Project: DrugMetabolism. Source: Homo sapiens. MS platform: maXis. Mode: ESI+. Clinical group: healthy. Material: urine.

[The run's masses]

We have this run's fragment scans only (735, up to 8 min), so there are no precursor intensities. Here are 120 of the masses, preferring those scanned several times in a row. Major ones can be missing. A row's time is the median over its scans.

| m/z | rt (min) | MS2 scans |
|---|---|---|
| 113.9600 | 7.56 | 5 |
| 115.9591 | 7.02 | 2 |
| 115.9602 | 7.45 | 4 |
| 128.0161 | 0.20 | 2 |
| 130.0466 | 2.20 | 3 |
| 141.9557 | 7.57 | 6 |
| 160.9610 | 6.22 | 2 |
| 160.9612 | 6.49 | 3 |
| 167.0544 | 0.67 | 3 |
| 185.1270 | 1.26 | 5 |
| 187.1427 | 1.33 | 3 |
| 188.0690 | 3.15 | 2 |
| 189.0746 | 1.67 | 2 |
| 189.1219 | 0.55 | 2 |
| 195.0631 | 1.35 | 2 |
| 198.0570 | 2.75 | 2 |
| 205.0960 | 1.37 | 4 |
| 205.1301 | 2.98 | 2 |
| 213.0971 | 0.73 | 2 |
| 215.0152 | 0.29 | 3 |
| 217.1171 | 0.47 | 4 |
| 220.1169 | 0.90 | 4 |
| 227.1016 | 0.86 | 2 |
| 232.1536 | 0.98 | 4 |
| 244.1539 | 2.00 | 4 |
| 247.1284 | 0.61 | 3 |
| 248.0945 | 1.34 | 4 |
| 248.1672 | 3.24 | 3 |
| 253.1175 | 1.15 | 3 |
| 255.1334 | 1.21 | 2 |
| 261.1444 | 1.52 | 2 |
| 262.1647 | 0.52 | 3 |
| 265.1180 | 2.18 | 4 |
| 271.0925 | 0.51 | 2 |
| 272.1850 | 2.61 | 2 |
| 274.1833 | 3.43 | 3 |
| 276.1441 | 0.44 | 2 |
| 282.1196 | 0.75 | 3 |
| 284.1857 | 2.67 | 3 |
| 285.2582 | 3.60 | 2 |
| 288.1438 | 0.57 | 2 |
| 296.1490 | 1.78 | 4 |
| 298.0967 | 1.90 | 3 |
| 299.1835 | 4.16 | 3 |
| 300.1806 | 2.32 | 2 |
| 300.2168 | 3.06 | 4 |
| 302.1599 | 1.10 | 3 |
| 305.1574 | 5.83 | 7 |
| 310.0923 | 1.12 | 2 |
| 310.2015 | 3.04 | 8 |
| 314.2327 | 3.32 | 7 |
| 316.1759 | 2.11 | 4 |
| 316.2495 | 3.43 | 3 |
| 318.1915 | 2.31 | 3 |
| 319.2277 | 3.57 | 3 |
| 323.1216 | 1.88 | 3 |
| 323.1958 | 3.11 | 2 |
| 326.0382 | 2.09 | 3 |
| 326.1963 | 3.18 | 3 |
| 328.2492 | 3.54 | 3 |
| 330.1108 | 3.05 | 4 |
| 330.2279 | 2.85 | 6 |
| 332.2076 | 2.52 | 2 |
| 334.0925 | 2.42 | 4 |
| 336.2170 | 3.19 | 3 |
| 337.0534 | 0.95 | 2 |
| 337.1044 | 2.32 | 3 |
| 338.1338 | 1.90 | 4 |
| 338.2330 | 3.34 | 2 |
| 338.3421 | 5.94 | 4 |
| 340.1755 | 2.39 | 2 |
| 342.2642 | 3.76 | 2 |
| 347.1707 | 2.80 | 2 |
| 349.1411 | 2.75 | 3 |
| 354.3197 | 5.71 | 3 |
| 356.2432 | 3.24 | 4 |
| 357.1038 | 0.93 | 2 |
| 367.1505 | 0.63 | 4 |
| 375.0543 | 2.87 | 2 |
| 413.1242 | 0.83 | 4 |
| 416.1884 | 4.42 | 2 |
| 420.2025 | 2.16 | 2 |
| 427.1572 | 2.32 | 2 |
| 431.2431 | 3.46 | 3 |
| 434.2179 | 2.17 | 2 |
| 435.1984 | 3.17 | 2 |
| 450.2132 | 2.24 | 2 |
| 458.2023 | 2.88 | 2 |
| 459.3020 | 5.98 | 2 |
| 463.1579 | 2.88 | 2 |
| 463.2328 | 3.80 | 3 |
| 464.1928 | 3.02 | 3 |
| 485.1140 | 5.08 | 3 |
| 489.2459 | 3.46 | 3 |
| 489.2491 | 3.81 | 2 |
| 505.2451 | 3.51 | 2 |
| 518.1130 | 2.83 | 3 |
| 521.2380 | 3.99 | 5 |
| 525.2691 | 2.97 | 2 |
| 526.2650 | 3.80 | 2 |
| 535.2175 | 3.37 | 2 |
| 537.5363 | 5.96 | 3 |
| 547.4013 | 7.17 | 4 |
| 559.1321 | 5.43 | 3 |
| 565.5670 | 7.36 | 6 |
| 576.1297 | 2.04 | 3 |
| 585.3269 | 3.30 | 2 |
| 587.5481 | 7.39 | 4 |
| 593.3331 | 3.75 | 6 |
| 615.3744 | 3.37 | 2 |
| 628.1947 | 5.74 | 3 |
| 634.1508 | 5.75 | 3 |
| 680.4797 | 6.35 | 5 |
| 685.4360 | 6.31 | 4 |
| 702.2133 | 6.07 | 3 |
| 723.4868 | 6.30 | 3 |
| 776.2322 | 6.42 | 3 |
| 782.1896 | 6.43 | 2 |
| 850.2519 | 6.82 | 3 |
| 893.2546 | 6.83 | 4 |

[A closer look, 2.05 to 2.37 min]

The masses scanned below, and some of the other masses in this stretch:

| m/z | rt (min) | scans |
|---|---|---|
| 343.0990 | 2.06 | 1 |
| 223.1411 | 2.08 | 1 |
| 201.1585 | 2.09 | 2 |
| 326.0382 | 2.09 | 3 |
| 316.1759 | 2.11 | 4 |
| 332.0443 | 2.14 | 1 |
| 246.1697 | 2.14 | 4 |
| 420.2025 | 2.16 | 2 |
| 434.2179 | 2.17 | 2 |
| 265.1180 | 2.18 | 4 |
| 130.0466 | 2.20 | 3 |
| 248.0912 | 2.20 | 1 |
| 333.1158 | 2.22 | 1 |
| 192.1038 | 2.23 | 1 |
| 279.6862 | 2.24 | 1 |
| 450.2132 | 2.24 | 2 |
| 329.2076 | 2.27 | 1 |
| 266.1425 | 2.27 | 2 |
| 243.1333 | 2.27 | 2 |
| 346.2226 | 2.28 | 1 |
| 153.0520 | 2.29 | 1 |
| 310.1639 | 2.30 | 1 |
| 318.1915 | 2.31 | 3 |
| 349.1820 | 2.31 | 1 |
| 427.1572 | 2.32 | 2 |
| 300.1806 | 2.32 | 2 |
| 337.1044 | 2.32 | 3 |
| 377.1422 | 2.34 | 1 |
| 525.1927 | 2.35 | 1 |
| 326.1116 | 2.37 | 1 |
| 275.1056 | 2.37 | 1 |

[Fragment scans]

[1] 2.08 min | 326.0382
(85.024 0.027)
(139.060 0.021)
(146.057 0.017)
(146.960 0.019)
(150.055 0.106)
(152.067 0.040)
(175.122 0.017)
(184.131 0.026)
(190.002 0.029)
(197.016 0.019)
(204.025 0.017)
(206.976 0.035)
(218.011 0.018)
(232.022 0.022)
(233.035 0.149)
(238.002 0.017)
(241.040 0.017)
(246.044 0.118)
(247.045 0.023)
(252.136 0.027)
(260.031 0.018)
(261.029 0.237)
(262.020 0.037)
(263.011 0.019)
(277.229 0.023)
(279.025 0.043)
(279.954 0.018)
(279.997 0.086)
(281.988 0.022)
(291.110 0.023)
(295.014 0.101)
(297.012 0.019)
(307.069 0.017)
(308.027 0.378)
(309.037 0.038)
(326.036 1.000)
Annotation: [M+H]+ of C11H11N5O3S2, probably Urothion, CSc1c(C(O)CO)sc2nc3nc(N)[nH]c(=O)c3nc12. Confidence 0.83.
Assigned peaks: 139.060 = C5H7N4O+; 146.057 = C4H8N3O3+; 150.055 = C8H8NO2+; 238.002 = C7H4N5O3S+ loss of C4H8S; 246.044 = C10H8N5OS+ loss of CH4O2S; 262.020 = C10H8N5S2+ loss of CH2O2 + H2O; 279.997 = C9H6N5O2S2+ loss of C2H6O; 297.012 = C10H9N4O3S2+ loss of CH3N; 308.027 = C11H10N5O2S2+ loss of H2O; 326.036 = precursor
Ranked candidates for C11H11N5O3S2 [M+H]+: Urothion, CSc1c(C(O)CO)sc2nc3nc(N)[nH]c(=O)c3nc12 83%; something else 17%

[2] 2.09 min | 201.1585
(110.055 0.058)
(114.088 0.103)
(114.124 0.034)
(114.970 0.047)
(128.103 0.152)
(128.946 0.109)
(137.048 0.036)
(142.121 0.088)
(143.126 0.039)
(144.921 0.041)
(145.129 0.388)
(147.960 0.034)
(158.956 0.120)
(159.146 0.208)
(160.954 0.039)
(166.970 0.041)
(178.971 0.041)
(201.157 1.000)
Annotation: Ion C10H21N2O2+, likely [M+H]+ of C10H20N2O2; structure open. Much of the strong signal is not assigned to this ion.

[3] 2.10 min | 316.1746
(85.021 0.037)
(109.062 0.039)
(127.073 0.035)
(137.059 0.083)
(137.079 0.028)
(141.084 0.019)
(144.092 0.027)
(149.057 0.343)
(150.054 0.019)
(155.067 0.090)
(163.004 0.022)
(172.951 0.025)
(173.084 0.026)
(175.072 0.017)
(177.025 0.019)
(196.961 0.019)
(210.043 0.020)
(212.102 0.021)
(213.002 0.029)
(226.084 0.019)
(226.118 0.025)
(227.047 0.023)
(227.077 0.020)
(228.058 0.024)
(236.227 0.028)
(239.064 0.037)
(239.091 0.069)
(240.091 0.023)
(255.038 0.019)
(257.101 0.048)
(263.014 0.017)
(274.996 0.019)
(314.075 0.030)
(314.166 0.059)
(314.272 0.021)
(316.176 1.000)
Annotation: Ion formula probably C15H26NO6+. A better scan would help confirm this.

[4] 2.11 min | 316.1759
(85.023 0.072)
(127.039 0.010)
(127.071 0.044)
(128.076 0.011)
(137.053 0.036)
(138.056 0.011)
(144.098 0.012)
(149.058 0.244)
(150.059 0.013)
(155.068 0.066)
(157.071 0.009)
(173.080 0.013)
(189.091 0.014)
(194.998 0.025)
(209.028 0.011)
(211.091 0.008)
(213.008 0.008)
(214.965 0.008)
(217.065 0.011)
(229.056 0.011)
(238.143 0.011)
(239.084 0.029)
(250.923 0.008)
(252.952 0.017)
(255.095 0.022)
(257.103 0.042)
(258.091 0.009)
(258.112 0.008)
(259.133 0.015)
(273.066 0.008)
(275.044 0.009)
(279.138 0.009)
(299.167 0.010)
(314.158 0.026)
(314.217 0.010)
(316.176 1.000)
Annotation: Tentatively 2-[2-[2-(2-hydroxyethoxy)ethoxy]ethoxy]ethyl benzoate, O=C(OCCOCCOCCOCCO)c1ccccc1 (C15H22O6, [M+NH4]+). A better scan would help confirm this. Confidence 0.69.
Assigned peaks: 149.058 = C9H9O2+; 155.068 = C8H11O3+; 173.080 = C8H13O4+; 189.091 = C12H13O2+; 238.143 = C13H20NO3+ loss of C2H6O3; 257.103 = C12H17O6+ loss of C3H9N; 316.176 = precursor
Ranked candidates for C15H22O6 [M+NH4]+: 2-[2-[2-(2-hydroxyethoxy)ethoxy]ethoxy]ethyl benzoate, O=C(OCCOCCOCCOCCO)c1ccccc1 69%; something else 31%

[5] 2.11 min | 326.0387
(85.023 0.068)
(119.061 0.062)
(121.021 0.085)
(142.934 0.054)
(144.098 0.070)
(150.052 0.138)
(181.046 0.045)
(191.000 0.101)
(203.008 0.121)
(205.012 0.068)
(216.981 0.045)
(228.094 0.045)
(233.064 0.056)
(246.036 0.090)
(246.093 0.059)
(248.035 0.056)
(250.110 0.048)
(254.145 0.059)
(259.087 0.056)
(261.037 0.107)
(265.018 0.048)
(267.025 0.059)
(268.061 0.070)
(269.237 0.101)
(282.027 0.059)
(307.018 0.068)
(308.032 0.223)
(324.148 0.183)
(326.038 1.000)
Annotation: Ion formula probably C11H12N5O3S2+. A better scan would help confirm this.

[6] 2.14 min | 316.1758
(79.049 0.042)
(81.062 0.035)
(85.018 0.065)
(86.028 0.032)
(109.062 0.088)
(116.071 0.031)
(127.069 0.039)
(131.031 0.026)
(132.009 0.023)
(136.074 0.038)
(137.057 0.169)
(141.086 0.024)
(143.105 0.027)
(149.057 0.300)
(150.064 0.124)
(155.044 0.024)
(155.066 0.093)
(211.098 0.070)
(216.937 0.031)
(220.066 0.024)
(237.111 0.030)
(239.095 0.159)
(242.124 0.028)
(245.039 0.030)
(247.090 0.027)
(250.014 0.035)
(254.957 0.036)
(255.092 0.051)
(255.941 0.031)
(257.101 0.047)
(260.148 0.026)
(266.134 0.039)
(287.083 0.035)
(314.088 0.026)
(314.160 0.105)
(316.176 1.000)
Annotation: Ion formula probably C15H26NO6+. A better scan would help confirm this.

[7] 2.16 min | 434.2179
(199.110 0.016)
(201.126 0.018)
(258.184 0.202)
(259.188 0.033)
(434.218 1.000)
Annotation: Tentatively dextrorphan O-glucuronide, CN1CCC23CCCCC2C1Cc1ccc(OC2OC(C(=O)O)C(O)C(O)C2O)cc13 or a related isomer (C23H31NO7, [M+H]+). Confidence 0.68. Likely class: Morphinans.
Assigned peaks: 199.110 = C14H15O+; 201.126 = C14H17O+; 258.184 = C17H24NO+; 434.218 = precursor

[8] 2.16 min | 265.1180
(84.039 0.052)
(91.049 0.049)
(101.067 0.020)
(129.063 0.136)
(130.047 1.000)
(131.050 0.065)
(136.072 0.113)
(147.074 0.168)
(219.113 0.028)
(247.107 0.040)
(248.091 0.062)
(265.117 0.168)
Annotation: Phenylacetylglutamine, C13H16N2O4, [M+H]+, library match (level 2). SMILES NC(=O)CCC(NC(=O)Cc1ccccc1)C(=O)O A positional isomer or stereoisomer could give the same spectrum.
Assigned peaks: 91.049 = C2H7N2O2+; 147.074 = C5H11N2O3+ from *NC(CCC(N)=O)C(=O)O; 247.107 = C13H15N2O3+ loss of H2O; 248.091 = C13H14NO4+ loss of NH3; 265.117 = precursor

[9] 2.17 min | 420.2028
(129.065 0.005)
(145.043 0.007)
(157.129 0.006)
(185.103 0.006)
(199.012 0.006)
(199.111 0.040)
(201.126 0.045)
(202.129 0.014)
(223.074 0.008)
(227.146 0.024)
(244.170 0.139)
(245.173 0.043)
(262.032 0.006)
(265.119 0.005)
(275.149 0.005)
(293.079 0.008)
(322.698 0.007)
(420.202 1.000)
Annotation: Tentatively O=C(O)C1OC(Oc2ccc3c(c2)C24CCCCC2C(C3)NCC4)C(O)C(O)C1O or a related isomer (C22H29NO7, [M+H]+). Confidence 0.66.
Assigned peaks: 199.111 = C14H15O+; 201.126 = C14H17O+; 223.074 = C15H11O2+; 244.170 = C16H22NO+; 262.032 = C12H8NO6+; 420.202 = precursor

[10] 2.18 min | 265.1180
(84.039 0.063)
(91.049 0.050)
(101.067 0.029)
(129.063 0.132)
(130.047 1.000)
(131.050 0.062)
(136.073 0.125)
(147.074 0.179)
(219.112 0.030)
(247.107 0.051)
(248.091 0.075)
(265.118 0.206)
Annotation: [M+H]+ of C13H16N2O4: Phenylacetylglutamine, NC(=O)CCC(NC(=O)Cc1ccccc1)C(=O)O. Much of the strong signal is not assigned to this ion.

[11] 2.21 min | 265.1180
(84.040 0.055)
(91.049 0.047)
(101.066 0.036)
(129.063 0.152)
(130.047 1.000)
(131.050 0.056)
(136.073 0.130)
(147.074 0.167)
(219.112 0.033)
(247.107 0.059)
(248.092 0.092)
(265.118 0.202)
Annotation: The ion is C13H17N2O4+. A better scan would help confirm this. Much of the strong signal is not assigned to this ion.

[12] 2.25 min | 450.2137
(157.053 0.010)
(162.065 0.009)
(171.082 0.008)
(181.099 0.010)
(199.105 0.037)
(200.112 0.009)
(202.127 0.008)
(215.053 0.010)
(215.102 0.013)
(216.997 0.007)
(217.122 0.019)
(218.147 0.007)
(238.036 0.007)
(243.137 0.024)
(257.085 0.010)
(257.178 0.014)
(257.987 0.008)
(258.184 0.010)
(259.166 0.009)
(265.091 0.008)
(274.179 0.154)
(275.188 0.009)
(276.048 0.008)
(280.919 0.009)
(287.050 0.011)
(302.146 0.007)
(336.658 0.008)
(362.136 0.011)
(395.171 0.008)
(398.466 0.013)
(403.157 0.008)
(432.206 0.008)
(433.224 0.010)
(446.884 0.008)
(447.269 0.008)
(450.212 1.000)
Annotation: Ion C23H32NO8+, likely [M+H]+ of C23H31NO8; structure open. A better scan would help confirm this. Confidence 0.77.
Assigned peaks: 181.099 = C14H13+; 215.053 = C9H11O6+; 216.997 = C7H5O8+; 217.122 = C14H17O2+; 238.036 = C10H8NO6+; 243.137 = C16H19O2+; 258.184 = C17H24NO+; 259.166 = C17H23O2+; 265.091 = C10H17O8+; 274.179 = C17H24NO2+; 276.048 = C13H10NO6+; 362.136 = C22H20NO4+; 450.212 = precursor
Ranked candidates for C23H31NO8 [M+H]+: C[N+]1([O-])CCC23CCCCC2C1Cc1ccc(OC2OC(C(=O)O)C(O)C(O)C2O)cc13 (in silico) 8%; CN1CCC23CCCCC2C1C(O)c1ccc(OC2OC(C(=O)O)C(O)C(O)C2O)cc13 8%; something else 84%

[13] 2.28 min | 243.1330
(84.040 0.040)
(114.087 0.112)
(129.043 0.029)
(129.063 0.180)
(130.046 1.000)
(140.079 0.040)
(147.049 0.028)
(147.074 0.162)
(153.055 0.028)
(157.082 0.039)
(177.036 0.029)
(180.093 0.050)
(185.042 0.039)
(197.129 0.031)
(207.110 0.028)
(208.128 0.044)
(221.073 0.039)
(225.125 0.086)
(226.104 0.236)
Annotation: Ion C11H19N2O4+, likely [M+H]+ of C11H18N2O4; structure open. Much of the strong signal is not assigned to this ion.

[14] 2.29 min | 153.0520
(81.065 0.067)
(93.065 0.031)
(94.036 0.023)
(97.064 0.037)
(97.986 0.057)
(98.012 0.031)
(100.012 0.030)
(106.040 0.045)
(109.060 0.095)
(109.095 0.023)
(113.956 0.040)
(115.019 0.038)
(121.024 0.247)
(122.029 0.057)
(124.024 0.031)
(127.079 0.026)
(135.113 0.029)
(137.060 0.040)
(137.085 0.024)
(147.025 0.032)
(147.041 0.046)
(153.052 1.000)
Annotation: Ion formula probably C6H10NaO3+. A better scan would help confirm this.

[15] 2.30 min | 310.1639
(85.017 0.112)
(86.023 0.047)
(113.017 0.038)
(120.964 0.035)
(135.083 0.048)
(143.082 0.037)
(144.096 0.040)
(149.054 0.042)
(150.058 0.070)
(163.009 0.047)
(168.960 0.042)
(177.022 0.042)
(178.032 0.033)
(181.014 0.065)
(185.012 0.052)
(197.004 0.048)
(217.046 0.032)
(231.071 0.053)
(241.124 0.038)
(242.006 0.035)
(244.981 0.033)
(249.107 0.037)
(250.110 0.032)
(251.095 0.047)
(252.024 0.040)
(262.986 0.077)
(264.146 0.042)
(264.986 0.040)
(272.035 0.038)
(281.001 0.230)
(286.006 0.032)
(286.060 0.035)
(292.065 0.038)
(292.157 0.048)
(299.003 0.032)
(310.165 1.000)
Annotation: Ion formula probably C16H24NO5+. A better scan would help confirm this.

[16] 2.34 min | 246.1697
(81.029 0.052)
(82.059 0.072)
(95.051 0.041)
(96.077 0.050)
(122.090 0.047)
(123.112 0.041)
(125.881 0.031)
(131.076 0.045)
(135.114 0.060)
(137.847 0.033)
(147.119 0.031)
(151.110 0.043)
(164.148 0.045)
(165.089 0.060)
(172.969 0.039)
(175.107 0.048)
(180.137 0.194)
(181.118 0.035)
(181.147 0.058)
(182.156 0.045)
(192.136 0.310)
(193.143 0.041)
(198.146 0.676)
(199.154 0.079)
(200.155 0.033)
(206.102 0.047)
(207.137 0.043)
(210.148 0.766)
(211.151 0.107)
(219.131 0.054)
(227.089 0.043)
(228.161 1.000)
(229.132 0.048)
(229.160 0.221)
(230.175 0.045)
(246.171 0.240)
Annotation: Ion formula probably C12H24NO4+. Confidence 0.85.
Assigned peaks: 151.110 = C10H15O+; 165.089 = C10H13O2+; 180.137 = C11H18NO+; 192.136 = C12H18NO+ loss of 3 H2O; 193.143 = C9H21O4+ loss of C3H3N; 210.148 = C12H20NO2+ loss of 2 H2O; 228.161 = C12H22NO3+ loss of H2O; 246.171 = precursor

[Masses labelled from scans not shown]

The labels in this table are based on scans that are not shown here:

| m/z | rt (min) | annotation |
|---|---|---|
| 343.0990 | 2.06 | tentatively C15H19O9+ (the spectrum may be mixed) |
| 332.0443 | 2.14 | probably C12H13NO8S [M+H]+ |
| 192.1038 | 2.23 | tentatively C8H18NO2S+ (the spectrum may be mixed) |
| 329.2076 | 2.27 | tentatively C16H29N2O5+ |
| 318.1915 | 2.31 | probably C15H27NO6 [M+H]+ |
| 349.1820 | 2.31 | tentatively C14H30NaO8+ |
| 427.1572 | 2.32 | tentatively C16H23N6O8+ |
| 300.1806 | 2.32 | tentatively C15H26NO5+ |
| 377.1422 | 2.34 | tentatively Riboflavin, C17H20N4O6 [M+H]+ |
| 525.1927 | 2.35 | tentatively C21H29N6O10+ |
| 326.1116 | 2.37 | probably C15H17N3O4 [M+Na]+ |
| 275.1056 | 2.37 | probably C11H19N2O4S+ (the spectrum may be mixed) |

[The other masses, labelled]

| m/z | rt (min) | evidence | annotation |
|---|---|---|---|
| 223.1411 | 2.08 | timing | probably [M+Na]+ of the molecule that gives 201.1585 (C10H20N2O2) |
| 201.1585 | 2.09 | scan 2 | probably C10H20N2O2 [M+H]+ (the spectrum may be mixed) |
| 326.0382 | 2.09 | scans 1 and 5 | likely Urothion, C11H11N5O3S2 [M+H]+ |
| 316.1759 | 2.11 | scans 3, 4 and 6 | tentatively 2-[2-[2-(2-hydroxyethoxy)ethoxy]ethoxy]ethyl benzoate, C15H22O6 [M+NH4]+, usually a lab contaminant |
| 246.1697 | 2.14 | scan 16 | tentatively C12H24NO4+ |
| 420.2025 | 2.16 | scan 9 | tentatively O=C(O)C1OC(Oc2ccc3c(c2)C24CCCCC2C(C3)NCC4)C(O)C(O)C1O or an isomer, C22H29NO7 [M+H]+ |
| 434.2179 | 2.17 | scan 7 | tentatively dextrorphan O-glucuronide or an isomer, C23H31NO7 [M+H]+ |
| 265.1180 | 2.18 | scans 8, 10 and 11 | putatively Phenylacetylglutamine, C13H16N2O4 [M+H]+ |
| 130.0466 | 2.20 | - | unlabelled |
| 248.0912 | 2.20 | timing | probably [M+H-NH3]+ of the molecule that gives 265.1180 (putatively Phenylacetylglutamine) |
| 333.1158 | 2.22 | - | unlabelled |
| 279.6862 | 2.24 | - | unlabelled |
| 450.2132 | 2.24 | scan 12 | probably C23H31NO8 [M+H]+ |
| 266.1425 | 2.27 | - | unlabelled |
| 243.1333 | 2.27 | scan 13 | probably C11H18N2O4 [M+H]+ (the spectrum may be mixed) |
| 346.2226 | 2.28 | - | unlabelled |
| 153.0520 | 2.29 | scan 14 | tentatively C6H10NaO3+ |
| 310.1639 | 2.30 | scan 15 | tentatively C16H24NO5+ |
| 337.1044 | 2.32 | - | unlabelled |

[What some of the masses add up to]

- At 2.09 min, 2 masses probably come from one molecule, C10H20N2O2: 201.1585 [M+H]+ and 223.1411 [M+Na]+.
- At 2.18 min, 2 masses probably come from one molecule, putatively Phenylacetylglutamine (C13H16N2O4): 265.1180 [M+H]+ and 248.0912 [M+H-NH3]+.